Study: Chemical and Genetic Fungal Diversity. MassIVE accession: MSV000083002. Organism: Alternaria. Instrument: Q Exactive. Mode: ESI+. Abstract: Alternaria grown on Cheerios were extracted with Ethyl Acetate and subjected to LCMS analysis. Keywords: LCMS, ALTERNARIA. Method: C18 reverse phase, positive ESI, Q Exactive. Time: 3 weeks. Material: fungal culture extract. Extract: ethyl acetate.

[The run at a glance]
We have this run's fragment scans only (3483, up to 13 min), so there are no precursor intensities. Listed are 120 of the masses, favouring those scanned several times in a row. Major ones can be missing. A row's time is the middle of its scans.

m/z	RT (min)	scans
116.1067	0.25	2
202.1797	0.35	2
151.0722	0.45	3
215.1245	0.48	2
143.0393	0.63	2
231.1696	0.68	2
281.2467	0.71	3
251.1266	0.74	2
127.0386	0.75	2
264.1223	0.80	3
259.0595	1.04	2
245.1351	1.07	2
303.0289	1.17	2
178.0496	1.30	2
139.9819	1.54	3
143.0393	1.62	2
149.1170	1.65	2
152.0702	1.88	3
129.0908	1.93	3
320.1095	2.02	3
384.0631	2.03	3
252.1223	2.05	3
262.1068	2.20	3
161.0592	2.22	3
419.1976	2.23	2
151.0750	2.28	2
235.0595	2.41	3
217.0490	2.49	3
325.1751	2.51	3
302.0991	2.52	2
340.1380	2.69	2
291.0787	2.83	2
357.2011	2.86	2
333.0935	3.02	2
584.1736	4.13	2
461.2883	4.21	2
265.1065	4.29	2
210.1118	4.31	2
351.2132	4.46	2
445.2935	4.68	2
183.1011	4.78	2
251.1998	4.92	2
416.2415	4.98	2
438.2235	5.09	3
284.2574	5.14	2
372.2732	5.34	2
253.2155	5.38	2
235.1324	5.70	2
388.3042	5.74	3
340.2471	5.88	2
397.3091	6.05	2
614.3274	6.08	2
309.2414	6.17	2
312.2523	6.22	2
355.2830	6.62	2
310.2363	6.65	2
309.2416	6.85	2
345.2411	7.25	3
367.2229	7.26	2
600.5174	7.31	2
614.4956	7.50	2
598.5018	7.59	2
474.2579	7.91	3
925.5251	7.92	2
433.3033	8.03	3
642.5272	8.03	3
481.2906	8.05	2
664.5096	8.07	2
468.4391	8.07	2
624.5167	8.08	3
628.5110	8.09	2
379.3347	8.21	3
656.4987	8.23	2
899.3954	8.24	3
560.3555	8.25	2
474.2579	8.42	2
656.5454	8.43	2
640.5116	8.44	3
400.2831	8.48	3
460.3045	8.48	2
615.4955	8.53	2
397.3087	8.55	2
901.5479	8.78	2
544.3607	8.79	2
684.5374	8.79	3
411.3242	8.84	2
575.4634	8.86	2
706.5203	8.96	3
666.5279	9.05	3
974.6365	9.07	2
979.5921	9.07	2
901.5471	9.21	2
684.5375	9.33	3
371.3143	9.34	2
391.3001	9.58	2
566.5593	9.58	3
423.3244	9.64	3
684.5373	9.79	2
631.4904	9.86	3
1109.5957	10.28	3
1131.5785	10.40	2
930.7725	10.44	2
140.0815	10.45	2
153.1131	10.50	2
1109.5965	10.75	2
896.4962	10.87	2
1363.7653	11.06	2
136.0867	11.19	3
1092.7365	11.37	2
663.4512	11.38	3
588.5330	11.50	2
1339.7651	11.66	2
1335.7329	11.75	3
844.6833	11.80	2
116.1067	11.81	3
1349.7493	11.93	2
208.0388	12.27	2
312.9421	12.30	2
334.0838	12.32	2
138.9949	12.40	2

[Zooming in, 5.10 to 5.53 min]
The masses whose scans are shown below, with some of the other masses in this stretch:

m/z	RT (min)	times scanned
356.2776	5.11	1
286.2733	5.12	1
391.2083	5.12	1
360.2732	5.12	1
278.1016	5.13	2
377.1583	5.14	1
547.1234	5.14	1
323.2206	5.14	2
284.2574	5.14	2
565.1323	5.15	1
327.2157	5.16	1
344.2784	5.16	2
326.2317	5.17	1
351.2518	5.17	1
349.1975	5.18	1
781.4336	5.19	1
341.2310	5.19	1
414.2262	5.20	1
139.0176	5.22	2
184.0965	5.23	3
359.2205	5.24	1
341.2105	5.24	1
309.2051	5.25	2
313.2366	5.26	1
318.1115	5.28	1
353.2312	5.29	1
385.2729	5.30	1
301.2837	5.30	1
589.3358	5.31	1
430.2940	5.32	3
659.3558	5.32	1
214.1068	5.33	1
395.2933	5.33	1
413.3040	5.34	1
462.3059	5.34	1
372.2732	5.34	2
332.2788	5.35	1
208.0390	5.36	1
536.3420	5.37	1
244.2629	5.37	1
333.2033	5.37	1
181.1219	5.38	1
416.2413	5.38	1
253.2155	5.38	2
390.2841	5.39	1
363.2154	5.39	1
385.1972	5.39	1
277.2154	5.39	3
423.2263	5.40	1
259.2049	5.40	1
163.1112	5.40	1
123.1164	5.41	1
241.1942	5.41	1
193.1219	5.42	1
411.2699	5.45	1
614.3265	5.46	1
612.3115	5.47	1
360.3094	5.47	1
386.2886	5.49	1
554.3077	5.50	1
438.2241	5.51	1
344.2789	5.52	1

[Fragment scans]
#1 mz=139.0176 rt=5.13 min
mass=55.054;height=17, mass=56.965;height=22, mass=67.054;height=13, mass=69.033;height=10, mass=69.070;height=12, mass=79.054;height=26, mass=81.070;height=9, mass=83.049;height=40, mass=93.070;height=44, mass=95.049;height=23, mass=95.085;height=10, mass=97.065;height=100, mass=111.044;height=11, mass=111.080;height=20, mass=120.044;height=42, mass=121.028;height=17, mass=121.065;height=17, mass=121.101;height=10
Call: Reads as calcium adduct ion (CaC4H7N2O+). A better scan would help confirm this. (p = 0.77)

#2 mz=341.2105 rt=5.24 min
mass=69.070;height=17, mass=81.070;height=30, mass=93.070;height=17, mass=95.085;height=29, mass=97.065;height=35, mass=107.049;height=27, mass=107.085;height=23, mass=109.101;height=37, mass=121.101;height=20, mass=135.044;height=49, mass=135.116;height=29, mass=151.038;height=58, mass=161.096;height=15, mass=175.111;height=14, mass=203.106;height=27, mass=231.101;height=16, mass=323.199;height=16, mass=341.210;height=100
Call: Composition C22H29O3+; not identified further. (p = 1.00).
Fragment ions:
  69.070: C5H9+
  81.070: C6H9+
  93.070: C7H9+
  95.085: C7H11+
  97.065: C6H9O+
  107.049: C7H7O+
  107.085: C8H11+
  109.101: C8H13+
  135.044: C8H7O2+
  135.116: C10H15+
  151.038: C8H7O3+
  161.096: C11H13O+
  175.111: C12H15O+
  203.106: C13H15O2+
  231.101: C14H15O3+
  323.199: C22H27O2+
  341.210: C22H29O3+ precursor

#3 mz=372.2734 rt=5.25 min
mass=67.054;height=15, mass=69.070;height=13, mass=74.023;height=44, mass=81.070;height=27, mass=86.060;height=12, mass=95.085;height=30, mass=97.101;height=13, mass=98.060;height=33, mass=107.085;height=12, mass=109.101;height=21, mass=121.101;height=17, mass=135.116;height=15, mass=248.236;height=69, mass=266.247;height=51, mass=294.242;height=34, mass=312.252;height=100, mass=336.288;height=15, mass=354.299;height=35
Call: Composition C20H38NO5+; not identified further. (p = 0.99). Likely class: Carboxylic acids and derivatives.
Fragment ions:
  67.054: C5H7+
  69.070: C5H9+
  74.023: C2H4NO2+
  81.070: C6H9+
  86.060: C4H8NO+
  95.085: C7H11+
  97.101: C7H13+
  98.060: C5H8NO+
  107.085: C8H11+
  109.101: C8H13+
  135.116: C10H15+
  248.236: C17H30N+
  266.247: C17H32NO+
  294.242: C18H32NO2+
  312.252: C18H34NO3+

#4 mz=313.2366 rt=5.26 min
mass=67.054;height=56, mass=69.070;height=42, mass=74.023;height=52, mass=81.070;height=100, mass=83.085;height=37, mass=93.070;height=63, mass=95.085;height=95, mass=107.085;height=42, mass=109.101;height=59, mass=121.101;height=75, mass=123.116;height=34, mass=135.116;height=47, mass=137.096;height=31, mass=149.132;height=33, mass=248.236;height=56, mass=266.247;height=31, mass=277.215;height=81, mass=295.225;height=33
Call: Composition C18H33O4+; not identified further. (p = 1.00).
Fragment ions:
  67.054: C5H7+
  69.070: C5H9+
  81.070: C6H9+
  83.085: C6H11+
  93.070: C7H9+
  95.085: C7H11+
  107.085: C8H11+
  109.101: C8H13+
  123.116: C9H15+
  135.116: C10H15+
  137.096: C9H13O+
  149.132: C11H17+
  277.215: C18H29O2+

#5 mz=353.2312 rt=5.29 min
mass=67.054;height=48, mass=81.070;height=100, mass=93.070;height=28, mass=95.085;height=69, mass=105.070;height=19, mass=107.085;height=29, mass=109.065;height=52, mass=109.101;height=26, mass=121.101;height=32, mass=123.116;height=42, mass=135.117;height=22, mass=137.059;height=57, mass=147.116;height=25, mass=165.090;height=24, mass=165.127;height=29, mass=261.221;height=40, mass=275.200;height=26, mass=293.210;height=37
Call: Tentative composition C20H33O5+. (p = 0.84).
Fragment ions:
  67.054: C5H7+
  81.070: C6H9+
  93.070: C7H9+
  95.085: C7H11+
  105.070: C8H9+
  107.085: C8H11+
  109.065: C7H9O+
  109.101: C8H13+
  123.116: C9H15+
  135.117: C10H15+
  137.059: C8H9O2+
  147.116: C11H15+
  165.090: C10H13O2+
  165.127: C11H17O+
  261.221: C18H29O+
  275.200: C18H27O2+
  293.210: C18H29O3+

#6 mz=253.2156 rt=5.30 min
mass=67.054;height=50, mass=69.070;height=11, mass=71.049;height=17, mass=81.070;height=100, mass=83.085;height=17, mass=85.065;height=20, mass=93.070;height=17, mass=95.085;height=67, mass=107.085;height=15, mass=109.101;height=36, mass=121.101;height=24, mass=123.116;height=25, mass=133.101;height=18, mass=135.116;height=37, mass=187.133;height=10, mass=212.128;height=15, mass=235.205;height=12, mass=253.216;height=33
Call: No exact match. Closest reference: FA 17:2;O ([M+H-H2O]+ 265.2162), shifted by -12.0000 (-C). That gives C16H29O2+. The link is tentative.
Fragment ions:
  67.054: C5H7+
  69.070: C5H9+
  71.049: C4H7O+
  81.070: C6H9+
  83.085: C6H11+
  85.065: C5H9O+
  93.070: C7H9+
  95.085: C7H11+
  107.085: C8H11+
  109.101: C8H13+
  123.116: C9H15+
  133.101: C10H13+
  135.116: C10H15+
  253.216: C16H29O2+ precursor

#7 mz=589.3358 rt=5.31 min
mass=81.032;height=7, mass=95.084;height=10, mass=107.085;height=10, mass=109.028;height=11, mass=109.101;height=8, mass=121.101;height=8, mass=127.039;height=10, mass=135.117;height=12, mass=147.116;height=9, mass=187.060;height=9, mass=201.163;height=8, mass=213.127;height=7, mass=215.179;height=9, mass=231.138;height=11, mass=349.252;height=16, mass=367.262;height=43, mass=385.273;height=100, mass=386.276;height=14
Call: Likely formula C33H48O9 ([M+H]+, ion C33H49O9+). (p = 0.91).
Fragment ions:
  81.032: C5H5O+
  107.085: C8H11+
  109.028: C6H5O2+
  109.101: C8H13+
  127.039: C6H7O3+
  135.117: C10H15+
  147.116: C11H15+
  187.060: C8H11O5+
  201.163: C15H21+
  213.127: C15H17O+
  215.179: C16H23+
  231.138: C15H19O2+
  349.252: C25H33O+
  367.262: C25H35O2+
  385.273: C25H37O3+

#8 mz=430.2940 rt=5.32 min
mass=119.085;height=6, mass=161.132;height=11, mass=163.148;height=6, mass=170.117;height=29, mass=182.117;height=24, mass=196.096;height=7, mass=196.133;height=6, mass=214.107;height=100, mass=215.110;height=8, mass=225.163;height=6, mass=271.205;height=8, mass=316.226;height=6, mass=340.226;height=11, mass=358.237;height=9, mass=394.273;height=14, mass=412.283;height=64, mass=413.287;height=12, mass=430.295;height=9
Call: C26H39NO4, [M+H]+, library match (level 2). SMILES CCC(C)c1c(O)c(C(=O)C2C3C(C)CC(C)CC3C=CC2C2(C)OC2C)c(O)n1C A positional isomer or stereoisomer could give the same spectrum.
Fragment ions:
  119.085: C9H11+
  161.132: C12H17+
  163.148: C12H19+
  170.117: C9H16NO2+ from *c1c(O)c(C(C)CC)n(C)c1O
  182.117: C10H16NO2+
  196.096: C10H14NO3+ from *C(=O)c1c(O)c(C(C)CC)n(C)c1O
  196.133: C11H18NO2+
  214.107: C10H16NO4+
  225.163: C17H21+
  316.226: C20H30NO2+
  340.226: C22H30NO2+
  358.237: C22H32NO3+ from *C1C=CC2CC(C)CC(C)C2C1C(=O)c1c(O)c(C(C)CC)n(C)c1O
  394.273: C26H36NO2+
  412.283: C26H38NO3+
  430.295: C26H40NO4+ precursor

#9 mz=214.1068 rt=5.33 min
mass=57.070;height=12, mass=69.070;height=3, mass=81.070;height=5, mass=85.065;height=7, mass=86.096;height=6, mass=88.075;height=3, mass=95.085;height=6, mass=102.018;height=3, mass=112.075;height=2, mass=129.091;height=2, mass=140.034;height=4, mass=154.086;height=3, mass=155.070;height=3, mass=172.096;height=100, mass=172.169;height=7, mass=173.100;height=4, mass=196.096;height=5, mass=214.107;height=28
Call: Composition C10H16NO4+; not identified further. (p = 1.00).
Fragment ions:
  57.070: C4H9+
  81.070: C6H9+
  85.065: C5H9O+
  86.096: C5H12N+
  95.085: C7H11+
  172.096: C8H14NO3+
  196.096: C10H14NO3+
  214.107: C10H16NO4+ precursor

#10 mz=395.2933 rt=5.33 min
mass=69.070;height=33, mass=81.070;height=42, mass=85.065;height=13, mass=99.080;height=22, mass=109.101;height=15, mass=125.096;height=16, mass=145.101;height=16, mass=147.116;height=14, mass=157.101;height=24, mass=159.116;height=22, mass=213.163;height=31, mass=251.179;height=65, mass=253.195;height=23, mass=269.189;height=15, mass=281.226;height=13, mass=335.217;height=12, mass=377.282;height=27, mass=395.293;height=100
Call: Composition C27H39O2+; not identified further. (p = 1.00).
Fragment ions:
  69.070: C5H9+
  81.070: C6H9+
  85.065: C5H9O+
  99.080: C6H11O+
  109.101: C8H13+
  125.096: C8H13O+
  145.101: C11H13+
  147.116: C11H15+
  157.101: C12H13+
  159.116: C12H15+
  213.163: C16H21+
  251.179: C19H23+
  253.195: C19H25+
  269.189: C19H25O+
  281.226: C21H29+
  377.282: C27H37O+
  395.293: C27H39O2+ precursor

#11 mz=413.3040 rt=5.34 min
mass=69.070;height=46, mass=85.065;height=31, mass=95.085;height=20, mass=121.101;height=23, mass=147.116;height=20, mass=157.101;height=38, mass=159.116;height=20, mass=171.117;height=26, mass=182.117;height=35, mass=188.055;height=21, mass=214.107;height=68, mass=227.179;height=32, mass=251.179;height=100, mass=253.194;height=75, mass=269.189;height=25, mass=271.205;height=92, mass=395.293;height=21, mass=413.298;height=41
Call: Composition C27H41O3+; not identified further. (p = 1.00).
Fragment ions:
  69.070: C5H9+
  85.065: C5H9O+
  95.085: C7H11+
  147.116: C11H15+
  157.101: C12H13+
  159.116: C12H15+
  171.117: C13H15+
  227.179: C17H23+
  251.179: C19H23+
  253.194: C19H25+
  269.189: C19H25O+
  271.205: C19H27O+
  395.293: C27H39O2+

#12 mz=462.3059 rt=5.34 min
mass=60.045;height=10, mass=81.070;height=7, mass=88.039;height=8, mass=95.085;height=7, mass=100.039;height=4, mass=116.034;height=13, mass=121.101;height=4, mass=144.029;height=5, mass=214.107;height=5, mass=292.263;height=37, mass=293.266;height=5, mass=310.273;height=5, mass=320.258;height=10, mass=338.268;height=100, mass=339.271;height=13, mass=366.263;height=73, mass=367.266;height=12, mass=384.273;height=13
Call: Fragments with one fitting formula: 116.034 C4H6NO3+, 95.085 C7H11+, 88.039 C3H6NO2+, 81.070 C6H9+, 60.045 C2H6NO+. Formula candidates: C23H44NO8+, score 0.10.

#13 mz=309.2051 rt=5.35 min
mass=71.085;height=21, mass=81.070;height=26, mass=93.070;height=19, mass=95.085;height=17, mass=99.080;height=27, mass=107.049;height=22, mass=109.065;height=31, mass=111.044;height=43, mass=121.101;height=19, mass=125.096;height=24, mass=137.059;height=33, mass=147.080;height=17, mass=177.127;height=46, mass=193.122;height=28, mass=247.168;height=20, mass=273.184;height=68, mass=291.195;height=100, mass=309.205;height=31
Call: Composition C18H29O4+; not identified further. (p = 0.98).
Fragment ions:
  71.085: C5H11+
  81.070: C6H9+
  93.070: C7H9+
  95.085: C7H11+
  99.080: C6H11O+
  107.049: C7H7O+
  109.065: C7H9O+
  111.044: C6H7O2+
  125.096: C8H13O+
  137.059: C8H9O2+
  147.080: C10H11O+
  177.127: C12H17O+
  193.122: C12H17O2+
  247.168: C16H23O2+
  273.184: C18H25O2+
  291.195: C18H27O3+
  309.205: C18H29O4+ precursor

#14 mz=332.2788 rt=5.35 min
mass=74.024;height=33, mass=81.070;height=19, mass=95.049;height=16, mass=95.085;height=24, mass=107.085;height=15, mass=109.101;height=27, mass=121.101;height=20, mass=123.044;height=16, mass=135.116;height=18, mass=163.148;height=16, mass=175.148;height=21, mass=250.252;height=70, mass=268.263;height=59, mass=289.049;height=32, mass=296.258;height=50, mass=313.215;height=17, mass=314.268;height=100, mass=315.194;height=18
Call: Likely formula C18H37NO4 ([M+H]+, ion C18H38NO4+). (p = 0.97).
Fragment ions:
  74.024: C2H4NO2+
  81.070: C6H9+
  95.049: C6H7O+
  95.085: C7H11+
  107.085: C8H11+
  109.101: C8H13+
  123.044: C7H7O2+
  135.116: C10H15+
  163.148: C12H19+
  175.148: C13H19+
  250.252: C17H32N+
  268.263: C17H34NO+
  296.258: C18H34NO2+
  314.268: C18H36NO3+

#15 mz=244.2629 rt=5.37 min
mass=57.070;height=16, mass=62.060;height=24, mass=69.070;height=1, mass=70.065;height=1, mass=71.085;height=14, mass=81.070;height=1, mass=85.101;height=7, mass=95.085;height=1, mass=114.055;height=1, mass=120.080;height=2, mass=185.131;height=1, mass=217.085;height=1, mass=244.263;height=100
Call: Composition C15H34NO+; not identified further. (p = 1.00).
Fragment ions:
  57.070: C4H9+
  62.060: C2H8NO+
  70.065: C4H8N+
  71.085: C5H11+
  85.101: C6H13+
  244.263: C15H34NO+ precursor

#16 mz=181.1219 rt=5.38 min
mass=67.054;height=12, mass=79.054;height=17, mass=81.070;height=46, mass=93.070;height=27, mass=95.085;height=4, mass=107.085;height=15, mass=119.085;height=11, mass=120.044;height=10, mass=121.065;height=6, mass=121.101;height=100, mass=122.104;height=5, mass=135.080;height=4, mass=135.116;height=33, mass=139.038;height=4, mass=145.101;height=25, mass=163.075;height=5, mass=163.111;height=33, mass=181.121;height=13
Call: Composition C11H17O2+; not identified further. (p = 1.00).
Fragment ions:
  67.054: C5H7+
  79.054: C6H7+
  81.070: C6H9+
  93.070: C7H9+
  95.085: C7H11+
  107.085: C8H11+
  119.085: C9H11+
  121.065: C8H9O+
  135.080: C9H11O+
  135.116: C10H15+
  145.101: C11H13+
  163.111: C11H15O+
  181.121: C11H17O2+ precursor

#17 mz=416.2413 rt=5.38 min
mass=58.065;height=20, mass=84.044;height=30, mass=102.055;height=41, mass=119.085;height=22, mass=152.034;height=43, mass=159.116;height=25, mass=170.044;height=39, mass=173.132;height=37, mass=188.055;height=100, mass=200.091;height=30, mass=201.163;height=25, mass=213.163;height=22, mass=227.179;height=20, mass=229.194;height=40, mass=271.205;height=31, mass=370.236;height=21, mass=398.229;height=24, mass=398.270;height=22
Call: Likely formula C24H33NO5 ([M+H]+, ion C24H34NO5+). (p = 0.80).
Fragment ions:
  58.065: C3H8N+
  84.044: C4H6NO+
  102.055: C4H8NO2+
  119.085: C9H11+
  152.034: C7H6NO3+
  159.116: C12H15+
  170.044: C7H8NO4+
  173.132: C13H17+
  188.055: C7H10NO5+
  200.091: C9H14NO4+
  201.163: C15H21+
  213.163: C16H21+
  227.179: C17H23+
  229.194: C17H25+
  271.205: C19H27O+
  370.236: C23H32NO3+

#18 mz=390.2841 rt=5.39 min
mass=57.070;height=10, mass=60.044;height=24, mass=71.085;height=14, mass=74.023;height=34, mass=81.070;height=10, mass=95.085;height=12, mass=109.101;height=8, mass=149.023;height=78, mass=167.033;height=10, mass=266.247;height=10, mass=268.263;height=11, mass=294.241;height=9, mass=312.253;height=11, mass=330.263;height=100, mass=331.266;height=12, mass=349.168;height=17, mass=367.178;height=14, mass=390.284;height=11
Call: Likely formula C20H39NO6 ([M+H]+, ion C20H40NO6+). (p = 0.94).
Fragment ions:
  57.070: C4H9+
  60.044: C2H6NO+
  71.085: C5H11+
  74.023: C2H4NO2+
  81.070: C6H9+
  95.085: C7H11+
  109.101: C8H13+
  149.023: C8H5O3+
  167.033: C8H7O4+
  266.247: C17H32NO+
  268.263: C17H34NO+
  294.241: C18H32NO2+
  312.253: C18H34NO3+
  330.263: C18H36NO4+
  390.284: C20H40NO6+ precursor

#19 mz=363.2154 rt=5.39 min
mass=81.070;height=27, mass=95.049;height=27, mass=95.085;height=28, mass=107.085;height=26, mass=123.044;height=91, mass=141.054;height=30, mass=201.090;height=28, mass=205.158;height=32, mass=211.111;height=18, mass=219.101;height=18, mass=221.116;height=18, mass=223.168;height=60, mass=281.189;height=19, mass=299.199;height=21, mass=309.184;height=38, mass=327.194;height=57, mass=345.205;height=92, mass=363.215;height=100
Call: Likely formula C21H30O5 ([M+H]+, ion C21H31O5+). (p = 0.97). Likely class: Prenol lipids.
Ranked candidates for C21H30O5 [M+H]+:
  Tricycloalternarene K, CC(CCCC(C)C1=CCC2(C)OC3=C(CC12)C(=O)CCC3O)C(=O)O, p=0.08
  CC(CCCC(C)C1=CCC2(C)OC3=C(CC12)C(=O)C(O)CC3)C(=O)O, p=0.04
  CC(C=O)=CCCC(C)C1=CCC(C)(O)C1CC1=C(O)CCC(O)C1=O, p=0.03
  something else, p=0.85
Fragment ions:
  81.070: C6H9+
  95.049: C6H7O+
  95.085: C7H11+
  107.085: C8H11+
  123.044: C7H7O2+
  141.054: C7H9O3+
  201.090: C13H13O2+
  205.158: C14H21O+
  219.101: C13H15O3+
  221.116: C13H17O3+
  223.168: C14H23O2+
  281.189: C20H25O+
  299.199: C20H27O2+
  309.184: C21H25O2+
  327.194: C21H27O3+
  345.205: C21H29O4+
  363.215: C21H31O5+ precursor

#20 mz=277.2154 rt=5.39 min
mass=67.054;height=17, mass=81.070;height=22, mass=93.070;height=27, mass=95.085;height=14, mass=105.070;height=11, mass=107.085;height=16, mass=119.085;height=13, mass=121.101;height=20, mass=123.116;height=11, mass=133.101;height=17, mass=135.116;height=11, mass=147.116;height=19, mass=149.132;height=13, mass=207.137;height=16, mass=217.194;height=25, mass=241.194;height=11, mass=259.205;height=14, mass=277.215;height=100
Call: Composition C18H29O2+; not identified further. (p = 1.00). Likely class: Fatty Acyls.
Fragment ions:
  67.054: C5H7+
  81.070: C6H9+
  93.070: C7H9+
  95.085: C7H11+
  105.070: C8H9+
  107.085: C8H11+
  119.085: C9H11+
  123.116: C9H15+
  133.101: C10H13+
  135.116: C10H15+
  147.116: C11H15+
  149.132: C11H17+
  207.137: C13H19O2+
  217.194: C16H25+
  241.194: C18H25+
  259.205: C18H27O+
  277.215: C18H29O2+ precursor

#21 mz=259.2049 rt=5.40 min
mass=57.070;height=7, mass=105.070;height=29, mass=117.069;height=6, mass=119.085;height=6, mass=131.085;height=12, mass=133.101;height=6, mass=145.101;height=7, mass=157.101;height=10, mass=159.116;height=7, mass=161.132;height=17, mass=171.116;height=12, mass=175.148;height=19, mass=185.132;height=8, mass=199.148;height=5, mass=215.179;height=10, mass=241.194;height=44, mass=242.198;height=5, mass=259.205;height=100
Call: Composition C18H27O+; not identified further. (p = 1.00). Likely class: Fatty Acyls.
Fragment ions:
  57.070: C4H9+
  105.070: C8H9+
  117.069: C9H9+
  119.085: C9H11+
  131.085: C10H11+
  133.101: C10H13+
  145.101: C11H13+
  157.101: C12H13+
  159.116: C12H15+
  161.132: C12H17+
  171.116: C13H15+
  175.148: C13H19+
  185.132: C14H17+
  199.148: C15H19+
  215.179: C16H23+
  241.194: C18H25+
  259.205: C18H27O+ precursor

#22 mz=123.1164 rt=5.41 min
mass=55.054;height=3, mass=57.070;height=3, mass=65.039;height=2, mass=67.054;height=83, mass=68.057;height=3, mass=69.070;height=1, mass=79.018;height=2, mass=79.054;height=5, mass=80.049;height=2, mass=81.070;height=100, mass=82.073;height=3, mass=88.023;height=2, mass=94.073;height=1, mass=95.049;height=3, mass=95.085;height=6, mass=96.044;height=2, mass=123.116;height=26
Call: Composition C9H15+; not identified further. (p = 1.00).
Fragment ions:
  67.054: C5H7+
  79.054: C6H7+
  81.070: C6H9+
  95.085: C7H11+
  123.116: C9H15+ precursor

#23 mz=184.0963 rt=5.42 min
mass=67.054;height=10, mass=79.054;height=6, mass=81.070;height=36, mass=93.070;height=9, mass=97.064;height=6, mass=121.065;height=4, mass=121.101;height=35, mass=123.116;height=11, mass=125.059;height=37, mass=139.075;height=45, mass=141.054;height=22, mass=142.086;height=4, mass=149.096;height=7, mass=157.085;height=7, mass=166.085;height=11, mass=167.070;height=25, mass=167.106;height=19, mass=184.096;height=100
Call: Likely formula C9H13NO3 ([M+H]+, ion C9H14NO3+). (p = 0.92).
Ranked candidates for C9H13NO3 [M+H]+:
  3-Aipta, CC(=O)C1=C(O)C(C(C)C)NC1=O, p=0.20
  something else, p=0.80
Fragment ions:
  67.054: C5H7+
  79.054: C6H7+
  81.070: C6H9+
  93.070: C7H9+
  97.064: C6H9O+
  121.065: C8H9O+
  125.059: C7H9O2+
  139.075: C8H11O2+
  141.054: C7H9O3+
  142.086: C7H12NO2+
  157.085: C8H13O3+
  166.085: C9H12NO2+
  167.070: C9H11O3+
  184.096: C9H14NO3+ precursor

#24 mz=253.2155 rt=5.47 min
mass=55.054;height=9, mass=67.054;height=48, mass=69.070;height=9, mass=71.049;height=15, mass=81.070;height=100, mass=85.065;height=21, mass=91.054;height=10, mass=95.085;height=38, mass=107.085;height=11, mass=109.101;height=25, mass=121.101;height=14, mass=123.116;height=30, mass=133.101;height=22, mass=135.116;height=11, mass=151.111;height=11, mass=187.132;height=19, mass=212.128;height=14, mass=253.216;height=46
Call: Composition C16H29O2+; not identified further. (p = 1.00).
Fragment ions:
  55.054: C4H7+
  67.054: C5H7+
  69.070: C5H9+
  71.049: C4H7O+
  81.070: C6H9+
  85.065: C5H9O+
  91.054: C7H7+
  95.085: C7H11+
  107.085: C8H11+
  109.101: C8H13+
  123.116: C9H15+
  133.101: C10H13+
  135.116: C10H15+
  151.111: C10H15O+
  253.216: C16H29O2+ precursor

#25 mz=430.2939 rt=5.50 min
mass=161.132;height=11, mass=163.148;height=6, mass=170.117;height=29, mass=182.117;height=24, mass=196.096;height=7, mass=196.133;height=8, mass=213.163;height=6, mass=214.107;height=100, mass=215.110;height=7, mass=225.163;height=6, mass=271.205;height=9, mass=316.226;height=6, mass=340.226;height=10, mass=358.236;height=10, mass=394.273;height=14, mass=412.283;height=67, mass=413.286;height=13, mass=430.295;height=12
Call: [M+H]+ of C26H39NO4; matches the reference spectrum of CCC(C)c1c(O)c(C(=O)C2C3C(C)CC(C)CC3C=CC2C2(C)OC2C)c(O)n1C.
Fragment ions:
  161.132: C12H17+
  163.148: C12H19+
  170.117: C9H16NO2+ from *c1c(O)c(C(C)CC)n(C)c1O
  182.117: C10H16NO2+
  196.096: C10H14NO3+ from *C(=O)c1c(O)c(C(C)CC)n(C)c1O
  196.133: C11H18NO2+
  213.163: C16H21+
  214.107: C10H16NO4+
  225.163: C17H21+
  316.226: C20H30NO2+
  340.226: C22H30NO2+
  358.236: C22H32NO3+ from *C1C=CC2CC(C)CC(C)C2C1C(=O)c1c(O)c(C(C)CC)n(C)c1O
  394.273: C26H36NO2+
  412.283: C26H38NO3+
  430.295: C26H40NO4+ precursor

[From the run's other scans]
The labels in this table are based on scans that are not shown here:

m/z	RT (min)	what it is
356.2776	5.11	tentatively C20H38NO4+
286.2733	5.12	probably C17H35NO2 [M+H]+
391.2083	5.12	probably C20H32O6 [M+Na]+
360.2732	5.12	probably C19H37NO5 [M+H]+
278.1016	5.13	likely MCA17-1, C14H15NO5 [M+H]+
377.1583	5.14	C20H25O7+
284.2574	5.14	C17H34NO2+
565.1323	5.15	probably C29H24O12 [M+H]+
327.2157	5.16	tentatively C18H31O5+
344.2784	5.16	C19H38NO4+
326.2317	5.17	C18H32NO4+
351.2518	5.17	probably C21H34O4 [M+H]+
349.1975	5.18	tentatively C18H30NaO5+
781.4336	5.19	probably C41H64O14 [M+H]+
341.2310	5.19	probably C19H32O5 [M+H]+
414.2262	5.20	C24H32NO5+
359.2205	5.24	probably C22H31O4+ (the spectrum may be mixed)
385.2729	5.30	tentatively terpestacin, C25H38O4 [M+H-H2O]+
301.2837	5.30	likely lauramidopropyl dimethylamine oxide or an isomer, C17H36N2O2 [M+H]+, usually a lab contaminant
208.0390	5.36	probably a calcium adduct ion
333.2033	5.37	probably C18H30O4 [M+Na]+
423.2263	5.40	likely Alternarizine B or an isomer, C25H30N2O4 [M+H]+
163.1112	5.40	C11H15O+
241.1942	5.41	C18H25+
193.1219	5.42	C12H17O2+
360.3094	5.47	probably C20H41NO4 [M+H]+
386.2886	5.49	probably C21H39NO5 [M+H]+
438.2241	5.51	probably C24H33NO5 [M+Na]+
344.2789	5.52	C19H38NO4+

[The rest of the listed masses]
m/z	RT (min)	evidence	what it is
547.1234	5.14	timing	probably [M+H-H2O]+ of the molecule that gives 565.1323 (C29H24O12)
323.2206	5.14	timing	probably [M+H-H2O]+ of the molecule that gives 341.2310 (C19H32O5)
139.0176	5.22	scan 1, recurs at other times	probably a calcium adduct ion (perhaps background, or a peak's tail)
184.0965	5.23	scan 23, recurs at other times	probably C9H13NO3 [M+H]+ (perhaps background, or a peak's tail)
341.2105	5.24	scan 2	C22H29O3+
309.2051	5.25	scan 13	C18H29O4+
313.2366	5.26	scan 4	C18H33O4+
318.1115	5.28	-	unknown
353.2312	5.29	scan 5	tentatively C20H33O5+
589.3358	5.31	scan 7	probably C33H48O9 [M+H]+
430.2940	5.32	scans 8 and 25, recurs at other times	putatively CCC(C)c1c(O)c(C(=O)C2C3C(C)CC(C)CC3C=CC2C2(C)OC2C)c(O)n1C, C26H39NO4 [M+H]+ (perhaps background, or a peak's tail)
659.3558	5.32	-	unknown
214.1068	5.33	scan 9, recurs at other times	C10H16NO4+ (perhaps background, or a peak's tail)
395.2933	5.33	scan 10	C27H39O2+
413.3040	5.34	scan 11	C27H41O3+
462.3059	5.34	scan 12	unknown
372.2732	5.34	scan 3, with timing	probably [M+H-H2O]+ of the molecule that gives 390.2841 (C20H39NO6)
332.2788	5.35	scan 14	probably C18H37NO4 [M+H]+
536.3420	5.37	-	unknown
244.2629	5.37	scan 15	C15H34NO+
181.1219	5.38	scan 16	C11H17O2+
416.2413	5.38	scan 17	probably C24H33NO5 [M+H]+
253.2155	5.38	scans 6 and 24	C16H29O2+
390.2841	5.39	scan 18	probably C20H39NO6 [M+H]+
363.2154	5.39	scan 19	probably C21H30O5 [M+H]+
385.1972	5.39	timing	probably [M+Na]+ of the molecule that gives 363.2154 (C21H30O5)
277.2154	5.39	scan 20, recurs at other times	C18H29O2+ (perhaps background, or a peak's tail)
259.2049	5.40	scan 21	C18H27O+
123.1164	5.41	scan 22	C9H15+
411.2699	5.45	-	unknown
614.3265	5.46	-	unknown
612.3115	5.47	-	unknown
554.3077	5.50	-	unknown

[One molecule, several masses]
- At 5.15 min, 2 masses probably come from one molecule, C29H24O12: 565.1323 [M+H]+ and 547.1234 [M+H-H2O]+.
- At 5.19 min, 2 masses probably come from one molecule, C19H32O5: 341.2310 [M+H]+ and 323.2206 [M+H-H2O]+.
- At 5.39 min, 2 masses probably come from one molecule, C20H39NO6: 390.2841 [M+H]+ and 372.2732 [M+H-H2O]+.
- At 5.39 min, 2 masses probably come from one molecule, C21H30O5: 363.2154 [M+H]+ and 385.1972 [M+Na]+.